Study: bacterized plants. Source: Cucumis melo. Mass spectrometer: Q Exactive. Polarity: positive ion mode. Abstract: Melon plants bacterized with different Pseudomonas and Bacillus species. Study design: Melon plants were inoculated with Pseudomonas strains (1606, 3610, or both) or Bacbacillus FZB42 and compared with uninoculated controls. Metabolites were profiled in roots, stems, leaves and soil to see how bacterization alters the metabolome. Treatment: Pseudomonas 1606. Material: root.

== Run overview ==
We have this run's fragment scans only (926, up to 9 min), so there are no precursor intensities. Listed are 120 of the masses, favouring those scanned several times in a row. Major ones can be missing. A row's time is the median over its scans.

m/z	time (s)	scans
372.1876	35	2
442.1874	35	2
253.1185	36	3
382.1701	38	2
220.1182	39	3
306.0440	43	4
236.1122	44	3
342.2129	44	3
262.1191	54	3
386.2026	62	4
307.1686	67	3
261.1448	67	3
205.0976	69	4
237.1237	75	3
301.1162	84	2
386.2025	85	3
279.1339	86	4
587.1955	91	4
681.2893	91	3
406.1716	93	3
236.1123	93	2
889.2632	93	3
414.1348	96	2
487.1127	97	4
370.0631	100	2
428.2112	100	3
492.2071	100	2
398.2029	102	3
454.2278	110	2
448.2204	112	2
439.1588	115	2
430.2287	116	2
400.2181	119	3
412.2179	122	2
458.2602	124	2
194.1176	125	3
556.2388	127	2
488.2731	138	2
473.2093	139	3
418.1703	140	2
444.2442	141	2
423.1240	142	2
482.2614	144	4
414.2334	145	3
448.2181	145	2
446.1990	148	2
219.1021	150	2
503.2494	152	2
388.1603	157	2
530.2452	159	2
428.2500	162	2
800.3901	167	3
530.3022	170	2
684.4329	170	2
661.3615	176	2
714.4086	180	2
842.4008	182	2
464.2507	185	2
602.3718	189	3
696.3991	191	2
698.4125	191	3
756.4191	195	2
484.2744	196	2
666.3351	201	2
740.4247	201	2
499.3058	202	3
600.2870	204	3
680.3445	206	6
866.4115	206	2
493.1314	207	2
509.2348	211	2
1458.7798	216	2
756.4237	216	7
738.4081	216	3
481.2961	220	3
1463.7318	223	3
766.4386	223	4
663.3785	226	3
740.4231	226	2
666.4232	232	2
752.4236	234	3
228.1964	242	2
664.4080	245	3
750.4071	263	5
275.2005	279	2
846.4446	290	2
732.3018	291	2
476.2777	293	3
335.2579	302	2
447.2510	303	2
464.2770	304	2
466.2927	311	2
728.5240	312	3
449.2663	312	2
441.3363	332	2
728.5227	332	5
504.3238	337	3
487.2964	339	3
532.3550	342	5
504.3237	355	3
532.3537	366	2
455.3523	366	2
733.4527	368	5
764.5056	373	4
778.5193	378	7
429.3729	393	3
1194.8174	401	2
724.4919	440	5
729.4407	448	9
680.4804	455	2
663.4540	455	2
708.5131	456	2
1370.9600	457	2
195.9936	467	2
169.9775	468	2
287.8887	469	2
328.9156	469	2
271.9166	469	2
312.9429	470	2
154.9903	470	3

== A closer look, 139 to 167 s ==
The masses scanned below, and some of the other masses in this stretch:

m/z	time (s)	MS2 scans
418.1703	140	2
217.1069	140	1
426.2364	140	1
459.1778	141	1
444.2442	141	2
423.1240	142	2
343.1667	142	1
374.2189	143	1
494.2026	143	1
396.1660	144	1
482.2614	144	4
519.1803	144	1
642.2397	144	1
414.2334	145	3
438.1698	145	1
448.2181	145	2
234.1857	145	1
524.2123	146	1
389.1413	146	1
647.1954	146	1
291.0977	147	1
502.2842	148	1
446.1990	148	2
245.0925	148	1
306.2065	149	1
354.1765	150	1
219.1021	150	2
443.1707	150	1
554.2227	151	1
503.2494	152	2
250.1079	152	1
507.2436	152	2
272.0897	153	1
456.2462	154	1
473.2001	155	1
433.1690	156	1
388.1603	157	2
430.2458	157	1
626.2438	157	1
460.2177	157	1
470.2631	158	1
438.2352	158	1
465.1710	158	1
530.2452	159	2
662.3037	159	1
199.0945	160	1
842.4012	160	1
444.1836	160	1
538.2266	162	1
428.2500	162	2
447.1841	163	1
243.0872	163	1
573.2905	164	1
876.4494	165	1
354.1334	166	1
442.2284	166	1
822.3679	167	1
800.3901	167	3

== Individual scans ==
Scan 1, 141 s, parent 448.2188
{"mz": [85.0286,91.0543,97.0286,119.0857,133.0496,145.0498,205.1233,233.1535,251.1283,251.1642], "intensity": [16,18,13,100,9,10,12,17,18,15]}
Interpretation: Likely formula C20H30O10 ([M+NH4]+, ion C20H34NO10+). Confidence 0.94.
Peak formulas, by exact mass: 85.0286 = C4H5O2+ | 91.0543 = C7H7+ | 97.0286 = C5H5O2+ | 119.0857 = C9H11+ | 133.0496 = C5H9O4+ | 145.0498 = C6H9O4+ | 205.1233 = C13H17O2+ | 233.1535 = C15H21O2+ | 251.1283 = C14H19O4+ | 251.1642 = C15H23O3+

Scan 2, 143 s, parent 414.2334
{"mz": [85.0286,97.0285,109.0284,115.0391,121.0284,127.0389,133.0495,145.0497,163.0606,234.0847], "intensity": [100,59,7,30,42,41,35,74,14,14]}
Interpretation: Tentatively hexyl 6-O-pentopyranosylhexopyranoside, CCCCCCOC1OC(COC2OCC(O)C(O)C2O)C(O)C(O)C1O or a related isomer (C17H32O10, [M+NH4]+). Confidence 0.53. Class: Fatty Acyls.
Chance of each structure for C17H32O10 [M+NH4]+: hexyl 6-O-pentopyranosylhexopyranoside, CCCCCCOC1OC(COC2OCC(O)C(O)C2O)C(O)C(O)C1O (42%) | 1-Hexanol arabinosylglucoside, CCCCCCOC1OC(COC2OC(CO)C(O)C2O)C(O)C(O)C1O (9%) | none of these (49%)
Peak formulas, by exact mass: 85.0286 = C4H5O2+ | 97.0285 = C5H5O2+ | 109.0284 = C6H5O2+ | 115.0391 = C5H7O3+ | 121.0284 = C7H5O2+ | 127.0389 = C6H7O3+ | 133.0495 = C5H9O4+ | 145.0497 = C6H9O4+ | 163.0606 = C6H11O5+

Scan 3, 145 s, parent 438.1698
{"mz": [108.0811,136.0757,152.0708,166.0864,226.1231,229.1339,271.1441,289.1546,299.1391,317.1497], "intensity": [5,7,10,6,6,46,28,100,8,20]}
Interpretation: Low-mass fragments fit 108.0811 C7H10N+. Formula candidates: C20H28N3O6S+ 0.21. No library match.

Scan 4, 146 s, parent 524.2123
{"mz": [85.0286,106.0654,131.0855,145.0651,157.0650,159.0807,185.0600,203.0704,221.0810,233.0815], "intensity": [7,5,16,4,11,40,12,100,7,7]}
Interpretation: Likely formula C25H30O11 ([M+NH4]+, ion C25H34NO11+). Confidence 0.99.
Peak formulas, by exact mass: 85.0286 = C4H5O2+ | 131.0855 = C10H11+ | 145.0651 = C10H9O+ | 157.0650 = C11H9O+ | 159.0807 = C11H11O+ | 185.0600 = C12H9O2+ | 203.0704 = C12H11O3+ | 221.0810 = C12H13O4+ | 233.0815 = C13H13O4+

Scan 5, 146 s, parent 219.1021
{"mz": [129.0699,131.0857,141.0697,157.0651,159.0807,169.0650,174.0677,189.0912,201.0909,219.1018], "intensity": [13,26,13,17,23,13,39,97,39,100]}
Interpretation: Composition C13H15O3+; not identified further. Confidence 1.00.
Peak formulas, by exact mass: 129.0699 = C10H9+ (C3H6O3 lost) | 131.0857 = C10H11+ (C3H4O3 lost) | 141.0697 = C11H9+ (C2H6O3 lost) | 157.0651 = C11H9O+ (C2H6O2 lost) | 159.0807 = C11H11O+ (C2H4O2 lost) | 169.0650 = C12H9O+ | 174.0677 = C11H10O2+• | 189.0912 = C12H13O2+ (CH2O lost) | 201.0909 = C13H13O2+ (H2O lost) | 219.1018 = precursor

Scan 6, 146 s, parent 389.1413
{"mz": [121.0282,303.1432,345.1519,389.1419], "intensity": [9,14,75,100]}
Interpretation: Likely formula C15H26O10 ([M+Na]+, ion C15H26NaO10+). Confidence 0.97. Class: Fatty Acyls.
Peak formulas, by exact mass: 121.0282 = C7H5O2+ | 345.1519 = C14H26NaO8+ (CO2 lost) | 389.1419 = precursor

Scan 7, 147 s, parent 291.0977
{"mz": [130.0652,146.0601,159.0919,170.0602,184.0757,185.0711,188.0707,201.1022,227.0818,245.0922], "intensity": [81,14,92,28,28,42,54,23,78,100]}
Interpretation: [M+H]+ of C14H14N2O5; best candidate, uncertain: Malonyltryptophan, O=C(O)CC(=O)NC(Cc1c[nH]c2ccccc12)C(=O)O. Confidence 0.68. Class: Carboxylic acids and derivatives.
Chance of each structure for C14H14N2O5 [M+H]+: Malonyltryptophan, O=C(O)CC(=O)NC(Cc1c[nH]c2ccccc12)C(=O)O (68%) | none of these (32%)
Peak formulas, by exact mass: 130.0652 = C9H8N+ | 146.0601 = C9H8NO+ | 159.0919 = C10H11N2+ | 170.0602 = C11H8NO+ | 184.0757 = C12H10NO+ | 185.0711 = C11H9N2O+ | 188.0707 = C11H10NO2+ | 201.1022 = C12H13N2O+ (C2H2O4 lost) | 227.0818 = C13H11N2O2+ (CH2O2 + H2O lost) | 245.0922 = C13H13N2O3+ (CH2O2 lost)

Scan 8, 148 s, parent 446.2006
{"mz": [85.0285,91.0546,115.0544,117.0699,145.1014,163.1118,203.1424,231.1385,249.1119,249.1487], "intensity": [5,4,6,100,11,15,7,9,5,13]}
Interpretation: Level 3: C20H28O10 | [M+NH4]+ | Rosarin or isomer | OCC1OC(OCC2OC(OCC=Cc3ccccc3)C(O)C(O)C2O)C(O)C1O. Class: Lipids and lipid-like molecules / Fatty Acyls.
Peak formulas, by exact mass: 85.0285 = C4H5O2+ | 91.0546 = C7H7+ | 115.0544 = C9H7+ | 117.0699 = C9H9+ | 249.1119 = C14H17O4+

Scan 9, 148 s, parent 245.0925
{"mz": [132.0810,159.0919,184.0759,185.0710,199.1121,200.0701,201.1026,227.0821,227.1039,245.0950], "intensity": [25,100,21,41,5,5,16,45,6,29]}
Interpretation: Composition C13H13N2O3+; not identified further. Confidence 1.00.
Peak formulas, by exact mass: 132.0810 = C9H10N+ | 159.0919 = C10H11N2+ (C3H2O3 lost) | 184.0759 = C12H10NO+ (CH3NO2 lost) | 185.0710 = C11H9N2O+ (C2H4O2 lost) | 200.0701 = C12H10NO2+ (CH3NO lost) | 201.1026 = C12H13N2O+ (CO2 lost) | 227.0821 = C13H11N2O2+ (H2O lost) | 245.0950 = precursor

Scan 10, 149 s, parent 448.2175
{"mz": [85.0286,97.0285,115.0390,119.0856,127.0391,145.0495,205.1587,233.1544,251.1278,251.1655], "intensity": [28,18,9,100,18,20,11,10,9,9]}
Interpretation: Likely formula C20H30O10 ([M+NH4]+, ion C20H34NO10+). Confidence 0.95.
Peak formulas, by exact mass: 85.0286 = C4H5O2+ | 97.0285 = C5H5O2+ | 115.0390 = C5H7O3+ | 119.0856 = C9H11+ | 127.0391 = C6H7O3+ | 145.0495 = C6H9O4+ | 205.1587 = C14H21O+ | 233.1544 = C15H21O2+ | 251.1278 = C14H19O4+ | 251.1655 = C15H23O3+

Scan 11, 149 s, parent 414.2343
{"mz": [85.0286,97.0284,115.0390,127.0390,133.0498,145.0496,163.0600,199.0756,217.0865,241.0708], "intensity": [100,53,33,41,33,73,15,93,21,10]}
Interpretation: Likely formula C17H32O10 ([M+NH4]+, ion C17H36NO10+). Confidence 0.99. Class: Fatty Acyls.
Peak formulas, by exact mass: 85.0286 = C4H5O2+ | 97.0284 = C5H5O2+ | 115.0390 = C5H7O3+ | 127.0390 = C6H7O3+ | 133.0498 = C5H9O4+ | 145.0496 = C6H9O4+ | 163.0600 = C6H11O5+ | 199.0756 = C13H11O2+ | 217.0865 = C13H13O3+

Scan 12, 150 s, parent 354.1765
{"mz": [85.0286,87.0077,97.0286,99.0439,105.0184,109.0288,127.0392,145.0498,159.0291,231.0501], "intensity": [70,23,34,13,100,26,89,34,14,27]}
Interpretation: Likely formula C14H24O9 ([M+NH4]+, ion C14H28NO9+). Confidence 0.99. Class: Fatty Acyls.
Chance of each structure for C14H24O9 [M+NH4]+: CC(C)CCOC1OC(COC(=O)CC(=O)O)C(O)C(O)C1O (in silico) (7%) | CCCCCOC1OC(COC(=O)CC(=O)O)C(O)C(O)C1O (in silico) (5%) | none of these (88%)
Peak formulas, by exact mass: 85.0286 = C4H5O2+ | 87.0077 = C3H3O3+ | 97.0286 = C5H5O2+ | 99.0439 = C5H7O2+ | 105.0184 = C3H5O4+ | 109.0288 = C6H5O2+ | 127.0392 = C6H7O3+ | 145.0498 = C6H9O4+ | 159.0291 = C6H7O5+

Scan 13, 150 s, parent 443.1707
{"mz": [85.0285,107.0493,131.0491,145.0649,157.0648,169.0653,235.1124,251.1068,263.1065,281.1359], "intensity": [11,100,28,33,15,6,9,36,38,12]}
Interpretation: Composition C24H27O8+; not identified further. Confidence 0.93.
Chance of each structure for C24H28O9 [M+H-H2O]+: OCC=Cc1ccc2c(c1)C(CO)C(c1ccc(OC3OC(CO)C(O)C(O)C3O)cc1)O2 (in silico) (13%) | none of these (87%)
Peak formulas, by exact mass: 85.0285 = C4H5O2+ | 107.0493 = C7H7O+ | 131.0491 = C9H7O+ | 145.0649 = C10H9O+ | 157.0648 = C11H9O+ | 169.0653 = C12H9O+ | 235.1124 = C17H15O+ | 251.1068 = C17H15O2+ | 263.1065 = C18H15O2+

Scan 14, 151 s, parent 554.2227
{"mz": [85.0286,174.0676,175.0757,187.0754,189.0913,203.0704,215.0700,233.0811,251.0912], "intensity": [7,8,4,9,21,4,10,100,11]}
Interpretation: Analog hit: Isolariciresinol 9'-O-glucoside | COc1cc(C2c3cc(O)c(OC)cc3CC(CO)C2COC2OC(CO)C(O)C(O)C2O)ccc1O | [M+NH4]+ | delta +13.9793 | +O -H2. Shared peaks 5, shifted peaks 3. So [M+NH4]+ of C26H32O12. The link is tentative.
Peak formulas, by exact mass: 175.0757 = C11H11O2+ | 187.0754 = C12H11O2+ | 189.0913 = C12H13O2+ | 203.0704 = C12H11O3+ | 215.0700 = C13H11O3+ | 233.0811 = C13H13O4+ | 251.0912 = C13H15O5+

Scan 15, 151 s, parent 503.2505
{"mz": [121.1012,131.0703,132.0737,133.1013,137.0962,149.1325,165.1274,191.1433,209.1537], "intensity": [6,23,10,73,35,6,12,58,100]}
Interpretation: Likely formula C24H38O11 ([M+H]+, ion C24H39O11+). Confidence 0.96. Class: Fatty Acyls.
Chance of each structure for C24H38O11 [M+H]+: Eriojaposide A, CC1=CC(=O)CC(C)(C)C1C=CC(C)OC1OC(COC2OCC(O)C(O)C2O)C(O)C(O)C1O (27%) | CC1=CC(=O)CC(C)(C)C1C=CC(C)OC1OC(COC2OC(CO)C(O)C2O)C(O)C(O)C1O (10%) | 3-Oxo-alpha-ionol 9-[apiosyl-(1->6)-glucoside], CC1=CC(=O)CC(C)(C)C1C=CC(C)OC1OC(COC2OCC(O)(CO)C2O)C(O)C(O)C1O (8%) | none of these (55%)
Peak formulas, by exact mass: 121.1012 = C9H13+ | 131.0703 = C6H11O3+ | 133.1013 = C10H13+ | 137.0962 = C9H13O+ | 149.1325 = C11H17+ | 165.1274 = C11H17O+ | 191.1433 = C13H19O+ | 209.1537 = C13H21O2+

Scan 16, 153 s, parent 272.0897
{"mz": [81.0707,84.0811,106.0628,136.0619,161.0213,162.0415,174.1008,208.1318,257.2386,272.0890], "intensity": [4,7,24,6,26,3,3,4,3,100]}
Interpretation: Likely formula C13H15NO4 ([M+Na]+, ion C13H15NNaO4+). Confidence 0.75.
Chance of each structure for C13H15NO4 [M+Na]+: 1-(3-hydroxybenzoyl)piperidine-2-carboxylic acid, O=C(O)C1CCCCN1C(=O)c1cccc(O)c1 (17%) | none of these (83%)
Peak formulas, by exact mass: 81.0707 = C6H9+ | 84.0811 = C5H10N+ | 106.0628 = C5H9NNa+ | 161.0213 = C7H6NaO3+ | 272.0890 = precursor

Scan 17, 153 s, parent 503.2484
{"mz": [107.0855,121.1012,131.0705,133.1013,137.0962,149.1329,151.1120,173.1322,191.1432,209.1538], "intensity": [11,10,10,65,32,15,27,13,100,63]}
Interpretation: Composition C24H39O11+; not identified further. Confidence 1.00. Class: Fatty Acyls.
Peak formulas, by exact mass: 107.0855 = C8H11+ | 121.1012 = C9H13+ | 131.0705 = C6H11O3+ | 133.1013 = C10H13+ | 137.0962 = C9H13O+ | 149.1329 = C11H17+ | 151.1120 = C10H15O+ | 173.1322 = C13H17+ | 191.1432 = C13H19O+ | 209.1538 = C13H21O2+

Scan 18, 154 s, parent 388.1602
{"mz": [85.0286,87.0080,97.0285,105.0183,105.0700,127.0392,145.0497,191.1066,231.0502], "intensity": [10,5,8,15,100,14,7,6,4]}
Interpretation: Likely formula C17H22O9 ([M+NH4]+, ion C17H26NO9+). Confidence 0.99.
Chance of each structure for C17H22O9 [M+NH4]+: CC(OC1OC(COC(=O)CC(=O)O)C(O)C(O)C1O)c1ccccc1 (in silico) (19%) | O=C(O)CC(=O)OCC1OC(OCCc2ccccc2)C(O)C(O)C1O (in silico) (3%) | none of these (78%)
Peak formulas, by exact mass: 85.0286 = C4H5O2+ | 87.0080 = C3H3O3+ | 97.0285 = C5H5O2+ | 105.0183 = C3H5O4+ | 105.0700 = C8H9+ | 127.0392 = C6H7O3+ | 145.0497 = C6H9O4+ | 191.1066 = C12H15O2+ | 231.0502 = C9H11O7+

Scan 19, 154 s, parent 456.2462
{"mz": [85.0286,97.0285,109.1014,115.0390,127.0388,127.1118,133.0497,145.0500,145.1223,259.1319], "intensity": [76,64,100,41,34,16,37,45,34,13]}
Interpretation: Best ion formula, uncertain: C19H38NO11+. This ion alone may not settle the call. Confidence 0.70.
Peak formulas, by exact mass: 85.0286 = C4H5O2+ | 97.0285 = C5H5O2+ | 109.1014 = C8H13+ | 115.0390 = C5H7O3+ | 127.0388 = C6H7O3+ | 127.1118 = C8H15O+ | 133.0497 = C5H9O4+ | 145.0500 = C6H9O4+ | 145.1223 = C8H17O2+

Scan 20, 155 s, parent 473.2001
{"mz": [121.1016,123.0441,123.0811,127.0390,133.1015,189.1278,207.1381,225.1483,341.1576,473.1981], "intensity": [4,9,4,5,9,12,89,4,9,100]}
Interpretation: Likely formula C22H32O11 ([M+H]+, ion C22H33O11+). Confidence 0.93.
Peak formulas, by exact mass: 121.1016 = C9H13+ | 123.0441 = C7H7O2+ | 123.0811 = C8H11O+ | 127.0390 = C6H7O3+ | 133.1015 = C10H13+ | 189.1278 = C13H17O+ | 207.1381 = C13H19O2+ | 225.1483 = C13H21O3+ | 341.1576 = C17H25O7+ | 473.1981 = precursor

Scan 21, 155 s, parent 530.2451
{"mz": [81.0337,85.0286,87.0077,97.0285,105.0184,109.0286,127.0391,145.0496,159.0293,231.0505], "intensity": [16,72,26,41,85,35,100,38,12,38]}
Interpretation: Likely formula C21H36O14 ([M+NH4]+, ion C21H40NO14+). Confidence 0.96.
Peak formulas, by exact mass: 81.0337 = C5H5O+ | 85.0286 = C4H5O2+ | 87.0077 = C3H3O3+ | 97.0285 = C5H5O2+ | 105.0184 = C3H5O4+ | 109.0286 = C6H5O2+ | 127.0391 = C6H7O3+ | 145.0496 = C6H9O4+ | 159.0293 = C6H7O5+ | 231.0505 = C9H11O7+

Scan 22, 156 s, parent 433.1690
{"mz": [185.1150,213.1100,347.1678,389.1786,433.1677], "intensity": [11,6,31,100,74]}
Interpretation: Likely formula C17H30O11 ([M+Na]+, ion C17H30NaO11+). Confidence 0.97.
Peak formulas, by exact mass: 185.1150 = C8H18NaO3+ | 213.1100 = C9H18NaO4+ | 347.1678 = C14H28NaO8+ (C3H2O3 lost) | 389.1786 = C16H30NaO9+ (CO2 lost) | 433.1677 = precursor

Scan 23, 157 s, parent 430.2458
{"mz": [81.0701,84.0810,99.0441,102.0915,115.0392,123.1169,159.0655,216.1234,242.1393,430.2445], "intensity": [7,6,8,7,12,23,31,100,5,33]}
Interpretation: Likely COC(=O)CCC(=O)OCCN1C(C)(C)CC(OC(=O)CCC(=O)OC)CC1(C)C (C21H35NO8, [M+H]+). Confidence 0.78. Class: Carboxylic acids and derivatives.
Chance of each structure for C21H35NO8 [M+H]+: COC(=O)CCC(=O)OCCN1C(C)(C)CC(OC(=O)CCC(=O)OC)CC1(C)C (78%) | none of these (22%)
Peak formulas, by exact mass: 81.0701 = C6H9+ | 84.0810 = C5H10N+ tetrahydropyridinium (piperidine type) | 99.0441 = C5H7O2+ | 102.0915 = C5H12NO+ | 115.0392 = C5H7O3+ (piece *C(=O)CCC(=O)OC) | 123.1169 = C9H15+ | 159.0655 = C7H11O4+ (piece *CCOC(=O)CCC(=O)OC) | 216.1234 = C10H18NO4+ | 242.1393 = C12H20NO4+ | 430.2445 = precursor

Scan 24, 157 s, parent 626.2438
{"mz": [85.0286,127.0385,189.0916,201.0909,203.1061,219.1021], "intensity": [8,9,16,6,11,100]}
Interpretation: Likely formula C29H36O14 ([M+NH4]+, ion C29H40NO14+). Confidence 0.98. Class: Lignan glycosides.
Peak formulas, by exact mass: 85.0286 = C4H5O2+ | 127.0385 = C6H7O3+ | 189.0916 = C12H13O2+ | 201.0909 = C13H13O2+ | 203.1061 = C13H15O2+ | 219.1021 = C13H15O3+

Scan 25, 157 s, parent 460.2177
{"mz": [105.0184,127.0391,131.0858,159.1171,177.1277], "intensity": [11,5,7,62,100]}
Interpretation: Best ion formula, uncertain: C19H35NNaO10+. A better scan would help confirm this. Confidence 0.72.
Peak formulas, by exact mass: 105.0184 = C3H5O4+ | 127.0391 = C6H7O3+ | 131.0858 = C10H11+ | 159.1171 = C12H15+ | 177.1277 = C12H17O+

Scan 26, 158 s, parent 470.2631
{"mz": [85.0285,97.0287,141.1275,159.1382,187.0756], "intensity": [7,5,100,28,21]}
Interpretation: Likely formula C20H36O11 ([M+NH4]+, ion C20H40NO11+). Confidence 0.99. Class: Fatty Acyls.
Peak formulas, by exact mass: 85.0285 = C4H5O2+ | 97.0287 = C5H5O2+ | 141.1275 = C9H17O+ | 159.1382 = C9H19O2+ | 187.0756 = C12H11O2+

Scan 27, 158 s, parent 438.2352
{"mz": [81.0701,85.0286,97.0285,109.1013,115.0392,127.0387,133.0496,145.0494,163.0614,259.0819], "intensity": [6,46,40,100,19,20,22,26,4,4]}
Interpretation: Likely formula C19H32O10 ([M+NH4]+, ion C19H36NO10+). Confidence 0.98.
Peak formulas, by exact mass: 81.0701 = C6H9+ | 85.0286 = C4H5O2+ | 97.0285 = C5H5O2+ | 109.1013 = C8H13+ | 115.0392 = C5H7O3+ | 127.0387 = C6H7O3+ | 133.0496 = C5H9O4+ | 145.0494 = C6H9O4+ | 163.0614 = C6H11O5+

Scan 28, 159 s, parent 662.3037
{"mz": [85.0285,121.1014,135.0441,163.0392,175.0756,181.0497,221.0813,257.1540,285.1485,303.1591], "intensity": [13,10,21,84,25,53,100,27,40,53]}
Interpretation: Low-mass fragments fit 121.1014 C9H13+, 85.0285 C4H5O2+. Formula candidates: C30H48NO15+ 0.14. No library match.

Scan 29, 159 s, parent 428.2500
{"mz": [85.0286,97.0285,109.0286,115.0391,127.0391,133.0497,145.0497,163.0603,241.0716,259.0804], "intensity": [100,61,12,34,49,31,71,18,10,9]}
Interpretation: Likely formula C18H34O10 ([M+NH4]+, ion C18H38NO10+). Confidence 1.00. Class: Fatty Acyls.
Peak formulas, by exact mass: 85.0286 = C4H5O2+ | 97.0285 = C5H5O2+ | 109.0286 = C6H5O2+ | 115.0391 = C5H7O3+ | 127.0391 = C6H7O3+ | 133.0497 = C5H9O4+ | 145.0497 = C6H9O4+ | 163.0603 = C6H11O5+

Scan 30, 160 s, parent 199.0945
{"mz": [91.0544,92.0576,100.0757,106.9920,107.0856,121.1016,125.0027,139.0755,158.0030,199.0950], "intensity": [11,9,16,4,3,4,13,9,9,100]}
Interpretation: No confident formula. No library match.

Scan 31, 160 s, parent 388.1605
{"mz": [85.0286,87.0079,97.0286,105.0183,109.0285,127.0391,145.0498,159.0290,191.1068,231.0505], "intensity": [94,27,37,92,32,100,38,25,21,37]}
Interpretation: Likely formula C17H22O9 ([M+NH4]+, ion C17H26NO9+). Confidence 0.99. Class: Organooxygen compounds.
Chance of each structure for C17H22O9 [M+NH4]+: O=C(O)CC(=O)OCC1OC(OCCc2ccccc2)C(O)C(O)C1O (in silico) (15%) | none of these (85%)
Peak formulas, by exact mass: 85.0286 = C4H5O2+ | 87.0079 = C3H3O3+ | 97.0286 = C5H5O2+ | 105.0183 = C3H5O4+ | 109.0285 = C6H5O2+ | 127.0391 = C6H7O3+ | 145.0498 = C6H9O4+ | 159.0290 = C6H7O5+ | 191.1068 = C12H15O2+ | 231.0505 = C9H11O7+

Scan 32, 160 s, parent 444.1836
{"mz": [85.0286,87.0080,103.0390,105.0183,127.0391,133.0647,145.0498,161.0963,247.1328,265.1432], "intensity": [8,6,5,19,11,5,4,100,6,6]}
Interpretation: Likely formula C20H26O10 ([M+NH4]+, ion C20H30NO10+). A better scan would help confirm this. Confidence 0.78.
Peak formulas, by exact mass: 85.0286 = C4H5O2+ | 87.0080 = C3H3O3+ | 103.0390 = C4H7O3+ | 105.0183 = C3H5O4+ | 127.0391 = C6H7O3+ | 133.0647 = C9H9O+ | 145.0498 = C6H9O4+ | 161.0963 = C11H13O+ | 247.1328 = C15H19O3+ | 265.1432 = C15H21O4+

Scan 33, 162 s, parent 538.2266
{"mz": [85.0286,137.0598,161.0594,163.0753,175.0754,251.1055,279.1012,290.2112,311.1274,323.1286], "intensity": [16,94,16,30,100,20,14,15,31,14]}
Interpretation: Tentatively COc1cc(C2Oc3c(OC)cc(C=CCO)cc3C2COC2OC(CO)C(O)C(O)C2O)ccc1O or a related isomer (C26H32O11, [M+NH4]+). Confidence 0.52. Class: 2-arylbenzofuran flavonoids.
Peak formulas, by exact mass: 85.0286 = C4H5O2+ | 137.0598 = C8H9O2+ | 161.0594 = C10H9O2+ | 163.0753 = C10H11O2+ | 175.0754 = C11H11O2+ | 251.1055 = C17H15O2+ | 279.1012 = C18H15O3+ | 290.2112 = C18H28NO2+ | 311.1274 = C19H19O4+

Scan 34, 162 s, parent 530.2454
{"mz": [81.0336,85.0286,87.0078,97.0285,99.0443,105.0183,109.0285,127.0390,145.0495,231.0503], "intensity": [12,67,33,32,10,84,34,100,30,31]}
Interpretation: Likely formula C21H36O14 ([M+NH4]+, ion C21H40NO14+). Confidence 0.96.
Peak formulas, by exact mass: 81.0336 = C5H5O+ | 85.0286 = C4H5O2+ | 87.0078 = C3H3O3+ | 97.0285 = C5H5O2+ | 99.0443 = C5H7O2+ | 105.0183 = C3H5O4+ | 109.0285 = C6H5O2+ | 127.0390 = C6H7O3+ | 145.0495 = C6H9O4+ | 231.0503 = C9H11O7+

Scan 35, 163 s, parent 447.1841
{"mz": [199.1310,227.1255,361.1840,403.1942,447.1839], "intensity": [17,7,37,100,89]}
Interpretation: Likely formula C18H32O11 ([M+Na]+, ion C18H32NaO11+). A better scan would help confirm this. Confidence 0.89.
Peak formulas, by exact mass: 199.1310 = C9H20NaO3+ | 227.1255 = C10H20NaO4+ | 361.1840 = C15H30NaO8+ (C3H2O3 lost) | 403.1942 = C17H32NaO9+ (CO2 lost) | 447.1839 = precursor

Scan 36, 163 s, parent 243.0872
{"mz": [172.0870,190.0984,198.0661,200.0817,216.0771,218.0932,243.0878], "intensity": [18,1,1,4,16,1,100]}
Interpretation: [M+H]+ of lumichrome (C12H10N4O2); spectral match. Cc1cc2nc3nc(O)nc(O)c3nc2cc1C. Class: Organoheterocyclic compounds / Pteridines and derivatives.
Peak formulas, by exact mass: 172.0870 = C10H10N3+ (C2HNO2 lost) | 198.0661 = C11H8N3O+ (CH3NO lost) | 200.0817 = C11H10N3O+ (HNCO lost) | 216.0771 = C11H10N3O2+ (HCN lost) | 243.0878 = precursor

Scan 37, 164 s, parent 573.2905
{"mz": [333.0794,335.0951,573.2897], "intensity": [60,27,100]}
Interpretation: Likely formula C26H46O12 ([M+Na]+, ion C26H46NaO12+). A better scan would help confirm this. Confidence 0.71.

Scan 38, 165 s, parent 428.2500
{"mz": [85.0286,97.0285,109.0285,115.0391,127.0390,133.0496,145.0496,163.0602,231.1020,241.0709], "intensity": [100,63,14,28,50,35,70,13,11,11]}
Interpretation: Likely formula C18H34O10 ([M+NH4]+, ion C18H38NO10+). Confidence 0.98. Class: Fatty Acyls.
Peak formulas, by exact mass: 85.0286 = C4H5O2+ | 97.0285 = C5H5O2+ | 109.0285 = C6H5O2+ | 115.0391 = C5H7O3+ | 127.0390 = C6H7O3+ | 133.0496 = C5H9O4+ | 145.0496 = C6H9O4+ | 163.0602 = C6H11O5+ | 231.1020 = C14H15O3+

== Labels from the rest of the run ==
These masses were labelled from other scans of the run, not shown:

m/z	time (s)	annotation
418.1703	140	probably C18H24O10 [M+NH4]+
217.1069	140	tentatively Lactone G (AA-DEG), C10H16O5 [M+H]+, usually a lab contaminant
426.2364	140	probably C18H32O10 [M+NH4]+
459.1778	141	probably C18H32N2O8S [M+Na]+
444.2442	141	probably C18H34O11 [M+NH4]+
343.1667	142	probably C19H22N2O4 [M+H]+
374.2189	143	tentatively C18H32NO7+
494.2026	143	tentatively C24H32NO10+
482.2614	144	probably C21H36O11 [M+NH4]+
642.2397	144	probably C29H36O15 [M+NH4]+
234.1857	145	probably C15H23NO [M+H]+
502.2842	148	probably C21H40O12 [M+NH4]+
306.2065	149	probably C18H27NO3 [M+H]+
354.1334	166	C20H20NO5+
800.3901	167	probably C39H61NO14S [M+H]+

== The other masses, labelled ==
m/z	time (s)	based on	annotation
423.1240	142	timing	probably [M+Na]+ of the molecule that gives 418.1703 (C18H24O10)
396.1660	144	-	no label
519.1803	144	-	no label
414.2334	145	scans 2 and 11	tentatively hexyl 6-O-pentopyranosylhexopyranoside or an isomer, C17H32O10 [M+NH4]+
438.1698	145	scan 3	no label
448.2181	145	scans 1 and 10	probably C20H30O10 [M+NH4]+
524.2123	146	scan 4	probably C25H30O11 [M+NH4]+
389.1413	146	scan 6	probably C15H26O10 [M+Na]+
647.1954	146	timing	probably [M+Na]+ of the molecule that gives 642.2397 (C29H36O15)
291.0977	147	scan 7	tentatively Malonyltryptophan, C14H14N2O5 [M+H]+
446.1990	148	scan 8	tentatively Rosarin or an isomer, C20H28O10 [M+NH4]+
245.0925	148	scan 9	C13H13N2O3+
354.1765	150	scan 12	probably C14H24O9 [M+NH4]+
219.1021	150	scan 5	C13H15O3+
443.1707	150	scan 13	C24H27O8+
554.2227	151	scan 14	probably C26H32O12 [M+NH4]+
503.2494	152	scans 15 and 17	probably C24H38O11 [M+H]+
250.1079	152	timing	probably [M+H]+ of the molecule that gives 272.0897 (C13H15NO4)
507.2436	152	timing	probably [M+Na]+ of the molecule that gives 502.2842 (C21H40O12)
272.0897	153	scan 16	probably C13H15NO4 [M+Na]+
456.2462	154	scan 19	tentatively C19H38NO11+
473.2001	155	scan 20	probably C22H32O11 [M+H]+
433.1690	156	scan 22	probably C17H30O11 [M+Na]+
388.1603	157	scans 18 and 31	probably C17H22O9 [M+NH4]+
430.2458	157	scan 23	likely COC(=O)CCC(=O)OCCN1C(C)(C)CC(OC(=O)CCC(=O)OC)CC1(C)C, C21H35NO8 [M+H]+, usually a lab contaminant
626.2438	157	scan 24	probably C29H36O14 [M+NH4]+
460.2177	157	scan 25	tentatively C19H35NNaO10+
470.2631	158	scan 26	probably C20H36O11 [M+NH4]+
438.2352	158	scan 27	probably C19H32O10 [M+NH4]+
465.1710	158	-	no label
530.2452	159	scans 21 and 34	probably C21H36O14 [M+NH4]+
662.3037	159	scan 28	no label
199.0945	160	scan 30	no label
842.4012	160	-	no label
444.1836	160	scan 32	probably C20H26O10 [M+NH4]+
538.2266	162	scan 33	tentatively COc1cc(C2Oc3c(OC)cc(C=CCO)cc3C2COC2OC(CO)C(O)C(O)C2O)ccc1O or an isomer, C26H32O11 [M+NH4]+
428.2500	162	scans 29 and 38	probably C18H34O10 [M+NH4]+
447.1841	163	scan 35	probably C18H32O11 [M+Na]+
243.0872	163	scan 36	putatively lumichrome, C12H10N4O2 [M+H]+
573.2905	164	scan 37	probably C26H46O12 [M+Na]+
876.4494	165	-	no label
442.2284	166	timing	probably [M+NH4]+ of the molecule that gives 447.1841 (C18H32O11)
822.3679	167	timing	probably [M+Na]+ of the molecule that gives 800.3901 (C39H61NO14S)

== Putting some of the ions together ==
- At 140 s, 2 masses probably come from one molecule, C18H24O10: 418.1703 [M+NH4]+ and 423.1240 [M+Na]+.
- At 144 s, 2 masses probably come from one molecule, C29H36O15: 642.2397 [M+NH4]+ and 647.1954 [M+Na]+.
- At 148 s, 2 masses probably come from one molecule, C21H40O12: 502.2842 [M+NH4]+ and 507.2436 [M+Na]+.
- At 153 s, 2 masses probably come from one molecule, C13H15NO4: 272.0897 [M+Na]+ and 250.1079 [M+H]+.
- At 163 s, 2 masses probably come from one molecule, C18H32O11: 447.1841 [M+Na]+ and 442.2284 [M+NH4]+.
- At 167 s, 2 masses probably come from one molecule, C39H61NO14S: 800.3901 [M+H]+ and 822.3679 [M+Na]+.